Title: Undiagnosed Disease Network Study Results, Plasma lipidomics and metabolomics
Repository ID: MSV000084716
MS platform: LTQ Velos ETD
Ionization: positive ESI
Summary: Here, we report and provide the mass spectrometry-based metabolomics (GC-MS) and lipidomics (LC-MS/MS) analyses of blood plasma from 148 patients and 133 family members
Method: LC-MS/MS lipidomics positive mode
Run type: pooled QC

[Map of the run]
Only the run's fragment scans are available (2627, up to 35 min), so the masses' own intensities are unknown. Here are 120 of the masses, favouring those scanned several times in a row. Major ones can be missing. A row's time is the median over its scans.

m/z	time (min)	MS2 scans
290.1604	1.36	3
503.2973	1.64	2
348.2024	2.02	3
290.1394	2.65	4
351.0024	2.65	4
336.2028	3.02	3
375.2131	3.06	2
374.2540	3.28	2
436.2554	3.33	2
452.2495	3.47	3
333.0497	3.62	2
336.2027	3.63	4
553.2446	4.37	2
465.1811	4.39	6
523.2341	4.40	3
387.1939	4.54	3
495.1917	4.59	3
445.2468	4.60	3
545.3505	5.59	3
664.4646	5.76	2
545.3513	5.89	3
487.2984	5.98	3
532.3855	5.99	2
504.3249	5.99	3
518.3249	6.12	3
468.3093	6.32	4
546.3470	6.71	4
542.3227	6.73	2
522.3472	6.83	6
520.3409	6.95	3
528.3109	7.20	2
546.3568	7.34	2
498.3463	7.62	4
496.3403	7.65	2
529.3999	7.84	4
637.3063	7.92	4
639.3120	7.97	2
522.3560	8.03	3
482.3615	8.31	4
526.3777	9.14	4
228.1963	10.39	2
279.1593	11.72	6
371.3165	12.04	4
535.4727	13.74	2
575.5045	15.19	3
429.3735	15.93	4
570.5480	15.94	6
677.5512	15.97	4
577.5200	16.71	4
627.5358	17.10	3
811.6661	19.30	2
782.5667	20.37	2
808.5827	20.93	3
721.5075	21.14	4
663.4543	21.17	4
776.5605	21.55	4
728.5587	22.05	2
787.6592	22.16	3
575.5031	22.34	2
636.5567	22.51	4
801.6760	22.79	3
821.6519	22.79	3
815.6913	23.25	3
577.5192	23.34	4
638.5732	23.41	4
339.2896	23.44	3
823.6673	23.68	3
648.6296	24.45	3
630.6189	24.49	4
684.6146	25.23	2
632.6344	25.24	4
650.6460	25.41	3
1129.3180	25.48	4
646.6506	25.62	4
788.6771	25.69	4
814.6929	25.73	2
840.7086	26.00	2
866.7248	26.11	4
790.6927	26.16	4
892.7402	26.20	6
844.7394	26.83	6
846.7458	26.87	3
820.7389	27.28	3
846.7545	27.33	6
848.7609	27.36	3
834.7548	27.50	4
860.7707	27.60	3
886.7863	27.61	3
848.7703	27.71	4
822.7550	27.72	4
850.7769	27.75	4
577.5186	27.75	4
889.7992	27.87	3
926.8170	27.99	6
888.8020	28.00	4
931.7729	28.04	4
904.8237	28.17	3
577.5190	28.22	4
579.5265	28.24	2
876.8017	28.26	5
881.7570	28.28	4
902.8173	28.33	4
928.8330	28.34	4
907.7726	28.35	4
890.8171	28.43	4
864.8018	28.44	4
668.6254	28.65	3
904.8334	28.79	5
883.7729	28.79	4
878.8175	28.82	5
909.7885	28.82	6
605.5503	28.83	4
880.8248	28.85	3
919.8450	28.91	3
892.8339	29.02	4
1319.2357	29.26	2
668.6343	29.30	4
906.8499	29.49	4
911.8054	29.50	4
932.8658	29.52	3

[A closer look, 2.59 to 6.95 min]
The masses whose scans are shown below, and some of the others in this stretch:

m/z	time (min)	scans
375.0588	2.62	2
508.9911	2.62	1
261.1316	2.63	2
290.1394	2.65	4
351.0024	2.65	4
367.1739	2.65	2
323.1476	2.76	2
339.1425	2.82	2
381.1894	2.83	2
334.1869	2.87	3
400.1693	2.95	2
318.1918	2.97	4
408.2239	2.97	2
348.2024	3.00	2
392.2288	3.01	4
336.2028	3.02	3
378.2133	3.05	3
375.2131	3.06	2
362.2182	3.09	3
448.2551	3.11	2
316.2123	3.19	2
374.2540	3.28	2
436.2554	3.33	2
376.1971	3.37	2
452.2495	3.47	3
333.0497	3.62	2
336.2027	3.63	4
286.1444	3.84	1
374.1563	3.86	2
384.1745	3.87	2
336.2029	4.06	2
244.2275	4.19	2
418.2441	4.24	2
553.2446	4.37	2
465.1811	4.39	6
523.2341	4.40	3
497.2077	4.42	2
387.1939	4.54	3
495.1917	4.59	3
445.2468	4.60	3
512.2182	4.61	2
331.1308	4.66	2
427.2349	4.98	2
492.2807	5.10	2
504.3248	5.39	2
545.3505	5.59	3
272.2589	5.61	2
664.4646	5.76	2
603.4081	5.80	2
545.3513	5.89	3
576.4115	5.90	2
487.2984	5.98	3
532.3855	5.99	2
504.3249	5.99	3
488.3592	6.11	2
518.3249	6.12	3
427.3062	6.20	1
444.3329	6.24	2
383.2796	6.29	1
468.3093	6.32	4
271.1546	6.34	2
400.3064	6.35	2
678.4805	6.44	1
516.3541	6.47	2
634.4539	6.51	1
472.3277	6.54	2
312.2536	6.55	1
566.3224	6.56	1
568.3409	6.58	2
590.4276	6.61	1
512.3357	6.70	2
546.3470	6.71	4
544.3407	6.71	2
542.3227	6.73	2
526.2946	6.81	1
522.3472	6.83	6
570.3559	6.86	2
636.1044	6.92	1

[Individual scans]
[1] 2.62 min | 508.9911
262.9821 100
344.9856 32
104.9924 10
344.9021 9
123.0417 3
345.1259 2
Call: Likely inorganic or metal-containing ion.

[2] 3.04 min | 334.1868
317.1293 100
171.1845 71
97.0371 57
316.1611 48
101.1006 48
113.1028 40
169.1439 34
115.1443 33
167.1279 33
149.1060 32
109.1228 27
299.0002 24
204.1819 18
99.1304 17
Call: Composition C15H28NO7+; not identified further. A better scan would help confirm this. Some main peaks are unassigned, so the spectrum may be mixed.

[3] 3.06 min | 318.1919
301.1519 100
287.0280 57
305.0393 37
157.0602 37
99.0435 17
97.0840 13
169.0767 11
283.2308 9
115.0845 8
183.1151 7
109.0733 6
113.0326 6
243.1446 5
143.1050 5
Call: Composition C15H28NO6+; not identified further. A better scan would help confirm this. Some main peaks are unassigned, so the spectrum may be mixed.

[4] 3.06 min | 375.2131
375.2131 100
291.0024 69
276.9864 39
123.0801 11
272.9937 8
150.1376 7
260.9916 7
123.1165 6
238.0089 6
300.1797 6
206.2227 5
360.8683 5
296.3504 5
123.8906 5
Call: Best ion formula, uncertain: C17H31N2O7+. Another ion of the same compound would help confirm this.

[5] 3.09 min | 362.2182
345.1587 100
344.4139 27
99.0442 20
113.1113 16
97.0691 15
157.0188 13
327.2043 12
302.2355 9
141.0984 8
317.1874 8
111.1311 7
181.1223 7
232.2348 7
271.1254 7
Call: Composition C17H32NO7+; not identified further. A better scan would help confirm this. Some main peaks are unassigned, so the spectrum may be mixed.

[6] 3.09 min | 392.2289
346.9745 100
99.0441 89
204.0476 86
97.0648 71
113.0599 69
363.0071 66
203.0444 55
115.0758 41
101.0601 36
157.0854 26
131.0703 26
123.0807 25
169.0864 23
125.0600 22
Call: By mass alone: 131.0703 C6H11O3+, 125.0600 C7H9O2+, 123.0807 C8H11O+, 115.0758 C6H11O2+, 113.0599 C6H9O2+, 101.0601 C5H9O2+, 99.0441 C5H7O2+, 97.0648 C6H9O+. No formula scored well. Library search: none.

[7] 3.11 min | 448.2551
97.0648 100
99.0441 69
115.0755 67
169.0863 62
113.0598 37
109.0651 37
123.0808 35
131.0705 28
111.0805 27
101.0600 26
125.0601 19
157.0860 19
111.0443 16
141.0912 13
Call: Best ion formula, uncertain: C21H38NO9+.
Peak formulas, by exact mass: 97.0648 C6H9O+ | 99.0441 C5H7O2+ | 101.0600 C5H9O2+ | 109.0651 C7H9O+ | 111.0443 C6H7O2+ | 111.0805 C7H11O+ | 113.0598 C6H9O2+ | 115.0755 C6H11O2+ | 123.0808 C8H11O+ | 125.0601 C7H9O2+ | 131.0705 C6H11O3+ | 141.0912 C8H13O2+ | 157.0860 C8H13O3+ | 169.0863 C9H13O3+

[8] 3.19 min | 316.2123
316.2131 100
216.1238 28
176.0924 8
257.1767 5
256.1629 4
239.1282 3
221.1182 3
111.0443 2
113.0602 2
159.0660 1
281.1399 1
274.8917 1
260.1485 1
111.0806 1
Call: C16H30NO5+; most likely C16H29NO5 as [M+H]+. No structure assigned.
Peak formulas, by exact mass: 111.0443 C6H7O2+ | 111.0806 C7H11O+ | 113.0602 C6H9O2+ | 159.0660 C7H11O4+ | 176.0924 C7H14NO4+ | 216.1238 C10H18NO4+ | 221.1182 C13H17O3+ | 239.1282 C13H19O4+ | 316.2131 precursor
Ranked candidates for C16H29NO5 [M+H]+: 0.37 COC(=O)CCC(=O)OCCN1C(C)(C)CC(O)CC1(C)C | 0.17 C=C(CC(=O)OC)OOCCN1C(C)(C)CC(O)CC1(C)C | 0.46 other

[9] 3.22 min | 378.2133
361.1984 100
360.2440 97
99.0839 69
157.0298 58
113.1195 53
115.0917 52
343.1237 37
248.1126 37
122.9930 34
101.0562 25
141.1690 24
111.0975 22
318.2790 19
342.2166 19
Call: Best ion formula, uncertain: C17H32NO8+. A better scan would help confirm this. Some main peaks are unassigned, so the spectrum may be mixed.

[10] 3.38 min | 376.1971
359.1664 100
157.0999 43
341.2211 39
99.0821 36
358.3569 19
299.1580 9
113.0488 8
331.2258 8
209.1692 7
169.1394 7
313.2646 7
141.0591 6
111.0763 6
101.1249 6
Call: Composition C17H30NO8+; not identified further. A better scan would help confirm this.

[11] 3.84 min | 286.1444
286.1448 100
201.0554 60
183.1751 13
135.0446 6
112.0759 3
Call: Composition C17H20NO3+; not identified further. Likely class: Benzodioxoles.
Peak formulas, by exact mass: 112.0759 C6H10NO+ | 135.0446 C8H7O2+ | 201.0554 C12H9O3+ | 286.1448 precursor

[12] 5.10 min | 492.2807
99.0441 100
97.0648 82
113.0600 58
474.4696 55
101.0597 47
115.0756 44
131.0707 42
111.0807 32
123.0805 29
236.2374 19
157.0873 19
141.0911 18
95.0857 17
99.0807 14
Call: Composition C23H42NO10+; not identified further.
Peak formulas, by exact mass: 95.0857 C7H11+ | 97.0648 C6H9O+ | 99.0441 C5H7O2+ | 99.0807 C6H11O+ | 101.0597 C5H9O2+ | 111.0807 C7H11O+ | 113.0600 C6H9O2+ | 115.0756 C6H11O2+ | 123.0805 C8H11O+ | 131.0707 C6H11O3+ | 141.0911 C8H13O2+ | 236.2374 C16H30N+

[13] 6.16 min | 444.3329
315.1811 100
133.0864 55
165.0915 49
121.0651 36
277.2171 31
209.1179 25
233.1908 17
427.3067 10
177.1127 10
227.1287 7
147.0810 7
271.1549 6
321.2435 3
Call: Composition C24H46NO6+; not identified further. Likely class: Benzene and substituted derivatives.
Peak formulas, by exact mass: 121.0651 C8H9O+ | 147.0810 C10H11O+ | 165.0915 C10H13O2+ | 209.1179 C12H17O3+ | 227.1287 C12H19O4+ | 233.1908 C16H25O+ | 271.1549 C14H23O5+ | 315.1811 C16H27O6+ | 427.3067 C24H43O6+

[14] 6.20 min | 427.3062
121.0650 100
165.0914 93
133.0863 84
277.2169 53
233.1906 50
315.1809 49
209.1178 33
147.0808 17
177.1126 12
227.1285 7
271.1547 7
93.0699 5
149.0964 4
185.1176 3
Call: Tentatively CC(C)(C)CC(C)(C)c1ccc(OCCOCCOCCOCCOCCO)cc1 (C24H42O6, [M+H]+). Likely class: Benzene and substituted derivatives.
Peak formulas, by exact mass: 93.0699 C7H9+ | 121.0650 C8H9O+ | 147.0808 C10H11O+ | 149.0964 C10H13O+ | 165.0914 C10H13O2+ | 209.1178 C12H17O3+ | 227.1285 C12H19O4+ | 233.1906 C16H25O+ | 271.1547 C14H23O5+ | 277.2169 C18H29O2+ | 315.1809 C16H27O6+
Ranked candidates for C24H42O6 [M+H]+: 0.69 CC(C)(C)CC(C)(C)c1ccc(OCCOCCOCCOCCOCCO)cc1 | 0.04 CCCCCC(C)(C)c1ccc(OCCOCCOCCOCCOCCO)cc1 | 0.27 other

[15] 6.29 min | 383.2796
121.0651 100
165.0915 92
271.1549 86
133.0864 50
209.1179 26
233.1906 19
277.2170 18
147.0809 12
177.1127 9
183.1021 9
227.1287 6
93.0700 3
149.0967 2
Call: Composition C22H39O5+; not identified further. Likely class: Benzene and substituted derivatives.
Peak formulas, by exact mass: 121.0651 C8H9O+ | 147.0809 C10H11O+ | 165.0915 C10H13O2+ | 183.1021 C10H15O3+ | 209.1179 C12H17O3+ | 227.1287 C12H19O4+ | 233.1906 C16H25O+ | 271.1549 C14H23O5+ | 277.2170 C18H29O2+

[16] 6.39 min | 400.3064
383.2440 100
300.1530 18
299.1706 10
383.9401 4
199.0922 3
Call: Best ion formula, uncertain: C22H42NO5+. A better scan would help confirm this. Some main peaks are unassigned, so the spectrum may be mixed.

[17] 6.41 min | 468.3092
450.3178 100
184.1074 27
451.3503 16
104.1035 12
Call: Best ion formula, uncertain: C22H47NO7P+. Some main peaks are unassigned, so the spectrum may be mixed.

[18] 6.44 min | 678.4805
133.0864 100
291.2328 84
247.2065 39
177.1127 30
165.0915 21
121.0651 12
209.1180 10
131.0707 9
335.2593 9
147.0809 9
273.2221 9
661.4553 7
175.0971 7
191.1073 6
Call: [M+NH4]+ of C35H64O11; a weak lead is CCCCCCCCCc1ccc(OCCOCCOCCOCCOCCOCCOCCOCCOCCOCCO)cc1 or something close to it. Likely class: Phenol ethers.
Peak formulas, by exact mass: 121.0651 C8H9O+ | 131.0707 C6H11O3+ | 133.0864 C6H13O3+ | 147.0809 C10H11O+ | 165.0915 C10H13O2+ | 175.0971 C8H15O4+ | 177.1127 C8H17O4+ | 191.1073 C12H15O2+ | 209.1180 C12H17O3+ | 247.2065 C17H27O+ | 273.2221 C19H29O+ | 291.2328 C19H31O2+ | 335.2593 C21H35O3+ | 661.4553 C35H65O11+
Ranked candidates for C35H64O11 [M+NH4]+: 0.34 CCCCCCCCCc1ccc(OCCOCCOCCOCCOCCOCCOCCOCCOCCOCCO)cc1 | 0.06 CC(C)CC(C)CC(C)c1ccc(OCCOCCOCCOCCOCCOCCOCCOCCOCCOCCO)cc1 | 0.06 CCC(C)CCC(CC)c1ccc(OCCOCCOCCOCCOCCOCCOCCOCCOCCOCCO)cc1 | 0.04 CCCCCCC(C)(C)c1ccc(OCCOCCOCCOCCOCCOCCOCCOCCOCCOCCO)cc1 | 0.03 CC(C)CCCCCCc1ccc(OCCOCCOCCOCCOCCOCCOCCOCCOCCOCCO)cc1 | 0.47 other

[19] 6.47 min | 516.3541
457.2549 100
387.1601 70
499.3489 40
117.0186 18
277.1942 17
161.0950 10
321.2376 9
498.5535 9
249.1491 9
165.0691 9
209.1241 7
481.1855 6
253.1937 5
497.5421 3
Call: Composition C27H50NO8+; not identified further. A better scan would help confirm this. Some main peaks are unassigned, so the spectrum may be mixed.

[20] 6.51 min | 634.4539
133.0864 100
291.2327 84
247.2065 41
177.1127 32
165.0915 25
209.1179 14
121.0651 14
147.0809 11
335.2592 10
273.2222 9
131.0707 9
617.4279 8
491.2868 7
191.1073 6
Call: Tentatively Nonoxynol-9, CCCCCCCCCc1ccc(OCCOCCOCCOCCOCCOCCOCCOCCOCCO)cc1 (C33H60O10, [M+NH4]+).
Peak formulas, by exact mass: 121.0651 C8H9O+ | 131.0707 C6H11O3+ | 133.0864 C6H13O3+ | 147.0809 C10H11O+ | 165.0915 C10H13O2+ | 177.1127 C8H17O4+ | 191.1073 C12H15O2+ | 209.1179 C12H17O3+ | 247.2065 C17H27O+ | 273.2222 C19H29O+ | 291.2327 C19H31O2+ | 335.2592 C21H35O3+ | 491.2868 C24H43O10+ | 617.4279 C33H61O10+
Ranked candidates for C33H60O10 [M+NH4]+: 0.52 Nonoxynol-9, CCCCCCCCCc1ccc(OCCOCCOCCOCCOCCOCCOCCOCCOCCO)cc1 | 0.07 CCC(C)CCC(CC)c1ccc(OCCOCCOCCOCCOCCOCCOCCOCCOCCO)cc1 | 0.06 CCC(C)CC(C)(CC)c1ccc(OCCOCCOCCOCCOCCOCCOCCOCCOCCO)cc1 | 0.05 CCCCCCC(C)(C)c1ccc(OCCOCCOCCOCCOCCOCCOCCOCCOCCO)cc1 | 0.30 other

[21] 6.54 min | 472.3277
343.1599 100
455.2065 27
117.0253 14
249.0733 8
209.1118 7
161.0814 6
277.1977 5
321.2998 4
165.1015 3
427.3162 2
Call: Composition C25H46NO7+; not identified further. A better scan would help confirm this.

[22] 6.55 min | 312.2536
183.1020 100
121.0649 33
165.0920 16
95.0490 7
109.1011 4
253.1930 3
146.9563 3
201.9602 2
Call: Likely NP-40, CC(C)(C)CC(C)(C)c1ccc(OCCOCCO)cc1 (C18H30O3, [M+NH4]+).
Peak formulas, by exact mass: 95.0490 C6H7O+ | 109.1011 C8H13+ | 121.0649 C8H9O+ | 165.0920 C10H13O2+ | 183.1020 C10H15O3+ (piece *c1ccc(OCCOCCO)cc1)
Ranked candidates for C18H30O3 [M+NH4]+: 0.76 NP-40, CC(C)(C)CC(C)(C)c1ccc(OCCOCCO)cc1 | 0.24 other

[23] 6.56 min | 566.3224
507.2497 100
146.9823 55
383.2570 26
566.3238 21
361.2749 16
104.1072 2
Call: Probably LPC 20:4, C28H50NO7P, as [M+Na]+.
Peak formulas, by exact mass: 146.9823 C2H5NaO4P+ | 361.2749 C23H37O3+ | 507.2497 C25H41NaO7P+ | 566.3238 precursor

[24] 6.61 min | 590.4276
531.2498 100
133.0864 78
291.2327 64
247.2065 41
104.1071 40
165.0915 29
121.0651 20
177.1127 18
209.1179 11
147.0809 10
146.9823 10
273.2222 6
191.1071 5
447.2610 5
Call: Composition C31H60NO9+; not identified further. Likely class: Phenol ethers.
Peak formulas, by exact mass: 121.0651 C8H9O+ | 147.0809 C10H11O+ | 165.0915 C10H13O2+ | 191.1071 C12H15O2+ | 209.1179 C12H17O3+ | 247.2065 C17H27O+ | 273.2222 C19H29O+ | 291.2327 C19H31O2+ | 447.2610 C22H39O9+

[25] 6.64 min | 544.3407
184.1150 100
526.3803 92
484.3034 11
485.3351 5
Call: Best ion formula, uncertain: C28H51NO7P+. A better scan would help confirm this. Some main peaks are unassigned, so the spectrum may be mixed.

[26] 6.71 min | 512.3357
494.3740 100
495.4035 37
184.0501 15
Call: Composition C24H51NO8P+; not identified further. A better scan would help confirm this. Some main peaks are unassigned, so the spectrum may be mixed.

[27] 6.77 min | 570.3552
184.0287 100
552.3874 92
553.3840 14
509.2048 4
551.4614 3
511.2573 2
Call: Best ion formula, uncertain: C30H53NO7P+. A better scan would help confirm this. Some main peaks are unassigned, so the spectrum may be mixed.

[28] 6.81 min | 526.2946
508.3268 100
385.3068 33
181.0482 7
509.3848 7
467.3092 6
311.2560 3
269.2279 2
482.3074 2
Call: Best ion formula, uncertain: C30H36N7O2+. A better scan would help confirm this.

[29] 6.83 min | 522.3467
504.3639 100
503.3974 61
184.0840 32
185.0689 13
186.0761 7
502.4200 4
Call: Composition C26H51NO7P+; not identified further. What was isolated is the M+2 isotope of that ion.

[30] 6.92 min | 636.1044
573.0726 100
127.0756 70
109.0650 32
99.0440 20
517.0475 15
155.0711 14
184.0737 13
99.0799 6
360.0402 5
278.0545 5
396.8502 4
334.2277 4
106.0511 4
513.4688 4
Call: By mass alone: 155.0711 C8H11O3+, 127.0756 C7H11O2+, 109.0650 C7H9O+. No formula scored well. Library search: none.

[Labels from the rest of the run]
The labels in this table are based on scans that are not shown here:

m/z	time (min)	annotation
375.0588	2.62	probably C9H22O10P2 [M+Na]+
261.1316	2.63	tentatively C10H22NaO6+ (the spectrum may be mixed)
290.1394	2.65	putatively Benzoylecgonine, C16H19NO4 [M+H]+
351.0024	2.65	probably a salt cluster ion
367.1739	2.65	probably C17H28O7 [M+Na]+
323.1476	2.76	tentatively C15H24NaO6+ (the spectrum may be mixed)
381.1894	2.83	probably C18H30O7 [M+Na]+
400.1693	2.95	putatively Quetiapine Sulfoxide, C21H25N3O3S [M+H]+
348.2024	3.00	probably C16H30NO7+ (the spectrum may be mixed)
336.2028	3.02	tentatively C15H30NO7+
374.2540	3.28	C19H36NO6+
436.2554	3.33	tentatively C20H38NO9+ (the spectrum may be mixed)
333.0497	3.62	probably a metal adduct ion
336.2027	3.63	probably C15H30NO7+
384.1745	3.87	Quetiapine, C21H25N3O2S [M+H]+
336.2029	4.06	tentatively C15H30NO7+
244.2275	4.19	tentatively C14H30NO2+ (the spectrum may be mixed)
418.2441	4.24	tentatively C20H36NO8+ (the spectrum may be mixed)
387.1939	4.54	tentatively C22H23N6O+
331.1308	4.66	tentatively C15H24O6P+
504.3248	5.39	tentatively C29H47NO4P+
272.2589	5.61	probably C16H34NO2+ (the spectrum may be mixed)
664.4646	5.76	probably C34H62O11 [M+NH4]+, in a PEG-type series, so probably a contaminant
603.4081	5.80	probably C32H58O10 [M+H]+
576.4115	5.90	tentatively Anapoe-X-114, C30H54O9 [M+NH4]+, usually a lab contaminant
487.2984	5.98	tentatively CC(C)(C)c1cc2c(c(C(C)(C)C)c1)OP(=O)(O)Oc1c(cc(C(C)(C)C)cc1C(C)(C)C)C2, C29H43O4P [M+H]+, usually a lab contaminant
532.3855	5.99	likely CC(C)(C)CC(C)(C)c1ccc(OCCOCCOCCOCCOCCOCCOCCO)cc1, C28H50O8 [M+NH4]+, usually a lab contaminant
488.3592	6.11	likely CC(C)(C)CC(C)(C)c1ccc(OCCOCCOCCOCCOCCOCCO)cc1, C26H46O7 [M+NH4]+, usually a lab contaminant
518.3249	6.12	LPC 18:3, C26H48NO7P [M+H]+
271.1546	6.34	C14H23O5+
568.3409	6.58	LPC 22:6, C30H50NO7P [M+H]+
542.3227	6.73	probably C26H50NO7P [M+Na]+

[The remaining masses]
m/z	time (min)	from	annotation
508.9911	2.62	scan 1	probably an inorganic or metal-containing ion
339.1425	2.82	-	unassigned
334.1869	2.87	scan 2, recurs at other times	probably C15H28NO7+ (the spectrum may be mixed) (perhaps background, or a peak's tail)
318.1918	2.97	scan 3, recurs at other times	probably C15H28NO6+ (the spectrum may be mixed) (perhaps background, or a peak's tail)
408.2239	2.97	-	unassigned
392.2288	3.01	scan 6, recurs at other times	unassigned (perhaps background, or a peak's tail)
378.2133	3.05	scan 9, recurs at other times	tentatively C17H32NO8+ (the spectrum may be mixed) (perhaps background, or a peak's tail)
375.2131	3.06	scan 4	tentatively C17H31N2O7+
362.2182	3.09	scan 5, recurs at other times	probably C17H32NO7+ (the spectrum may be mixed) (perhaps background, or a peak's tail)
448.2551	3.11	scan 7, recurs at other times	tentatively C21H38NO9+ (perhaps background, or a peak's tail)
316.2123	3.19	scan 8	probably C16H29NO5 [M+H]+
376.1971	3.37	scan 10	probably C17H30NO8+
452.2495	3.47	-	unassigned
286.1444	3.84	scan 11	C17H20NO3+
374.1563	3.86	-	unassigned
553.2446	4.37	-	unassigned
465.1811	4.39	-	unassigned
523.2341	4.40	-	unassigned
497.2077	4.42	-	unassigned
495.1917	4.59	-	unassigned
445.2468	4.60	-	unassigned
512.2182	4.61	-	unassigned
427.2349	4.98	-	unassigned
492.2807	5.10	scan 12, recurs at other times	C23H42NO10+ (perhaps background, or a peak's tail)
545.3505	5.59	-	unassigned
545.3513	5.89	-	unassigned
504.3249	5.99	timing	probably [M+NH4]+ of the molecule that gives 487.2984 (C29H43O4P), usually a lab contaminant
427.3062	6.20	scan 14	tentatively CC(C)(C)CC(C)(C)c1ccc(OCCOCCOCCOCCOCCO)cc1, C24H42O6 [M+H]+, usually a lab contaminant
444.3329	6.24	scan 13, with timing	probably [M+NH4]+ of the molecule that gives 427.3062 (tentatively CC(C)(C)CC(C)(C)c1ccc(OCCOCCOCCOCCOCCO)cc1), usually a lab contaminant
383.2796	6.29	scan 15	C22H39O5+
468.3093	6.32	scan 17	tentatively C22H47NO7P+ (the spectrum may be mixed)
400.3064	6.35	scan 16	tentatively C22H42NO5+ (the spectrum may be mixed), in a PEG-type series, so probably a contaminant
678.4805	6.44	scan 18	tentatively CCCCCCCCCc1ccc(OCCOCCOCCOCCOCCOCCOCCOCCOCCOCCO)cc1 or an isomer, C35H64O11 [M+NH4]+, usually a lab contaminant
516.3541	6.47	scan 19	probably C27H50NO8+ (the spectrum may be mixed)
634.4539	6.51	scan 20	tentatively Nonoxynol-9, C33H60O10 [M+NH4]+, usually a lab contaminant
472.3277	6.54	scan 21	probably C25H46NO7+
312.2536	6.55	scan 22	likely NP-40, C18H30O3 [M+NH4]+, usually a lab contaminant
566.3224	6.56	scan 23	likely LPC 20:4, C28H50NO7P [M+Na]+
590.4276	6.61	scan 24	C31H60NO9+
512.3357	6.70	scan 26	probably C24H51NO8P+ (the spectrum may be mixed)
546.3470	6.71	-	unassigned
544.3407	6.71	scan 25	tentatively C28H51NO7P+ (the spectrum may be mixed)
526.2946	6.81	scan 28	tentatively C30H36N7O2+
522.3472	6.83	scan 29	perhaps an isotope peak of C26H51NO7P+
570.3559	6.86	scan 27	tentatively C30H53NO7P+ (the spectrum may be mixed)
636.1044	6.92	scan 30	unassigned

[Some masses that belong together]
- At 5.98 min, 2 masses probably come from one molecule, tentatively CC(C)(C)c1cc2c(c(C(C)(C)C)c1)OP(=O)(O)Oc1c(cc(C(C)(C)C)cc1C(C)(C)C)C2 (C29H43O4P), usually a lab contaminant: 487.2984 [M+H]+ and 504.3249 [M+NH4]+.
- At 6.20 min, 2 masses probably come from one molecule, tentatively CC(C)(C)CC(C)(C)c1ccc(OCCOCCOCCOCCOCCO)cc1 (C24H42O6), usually a lab contaminant: 427.3062 [M+H]+ and 444.3329 [M+NH4]+.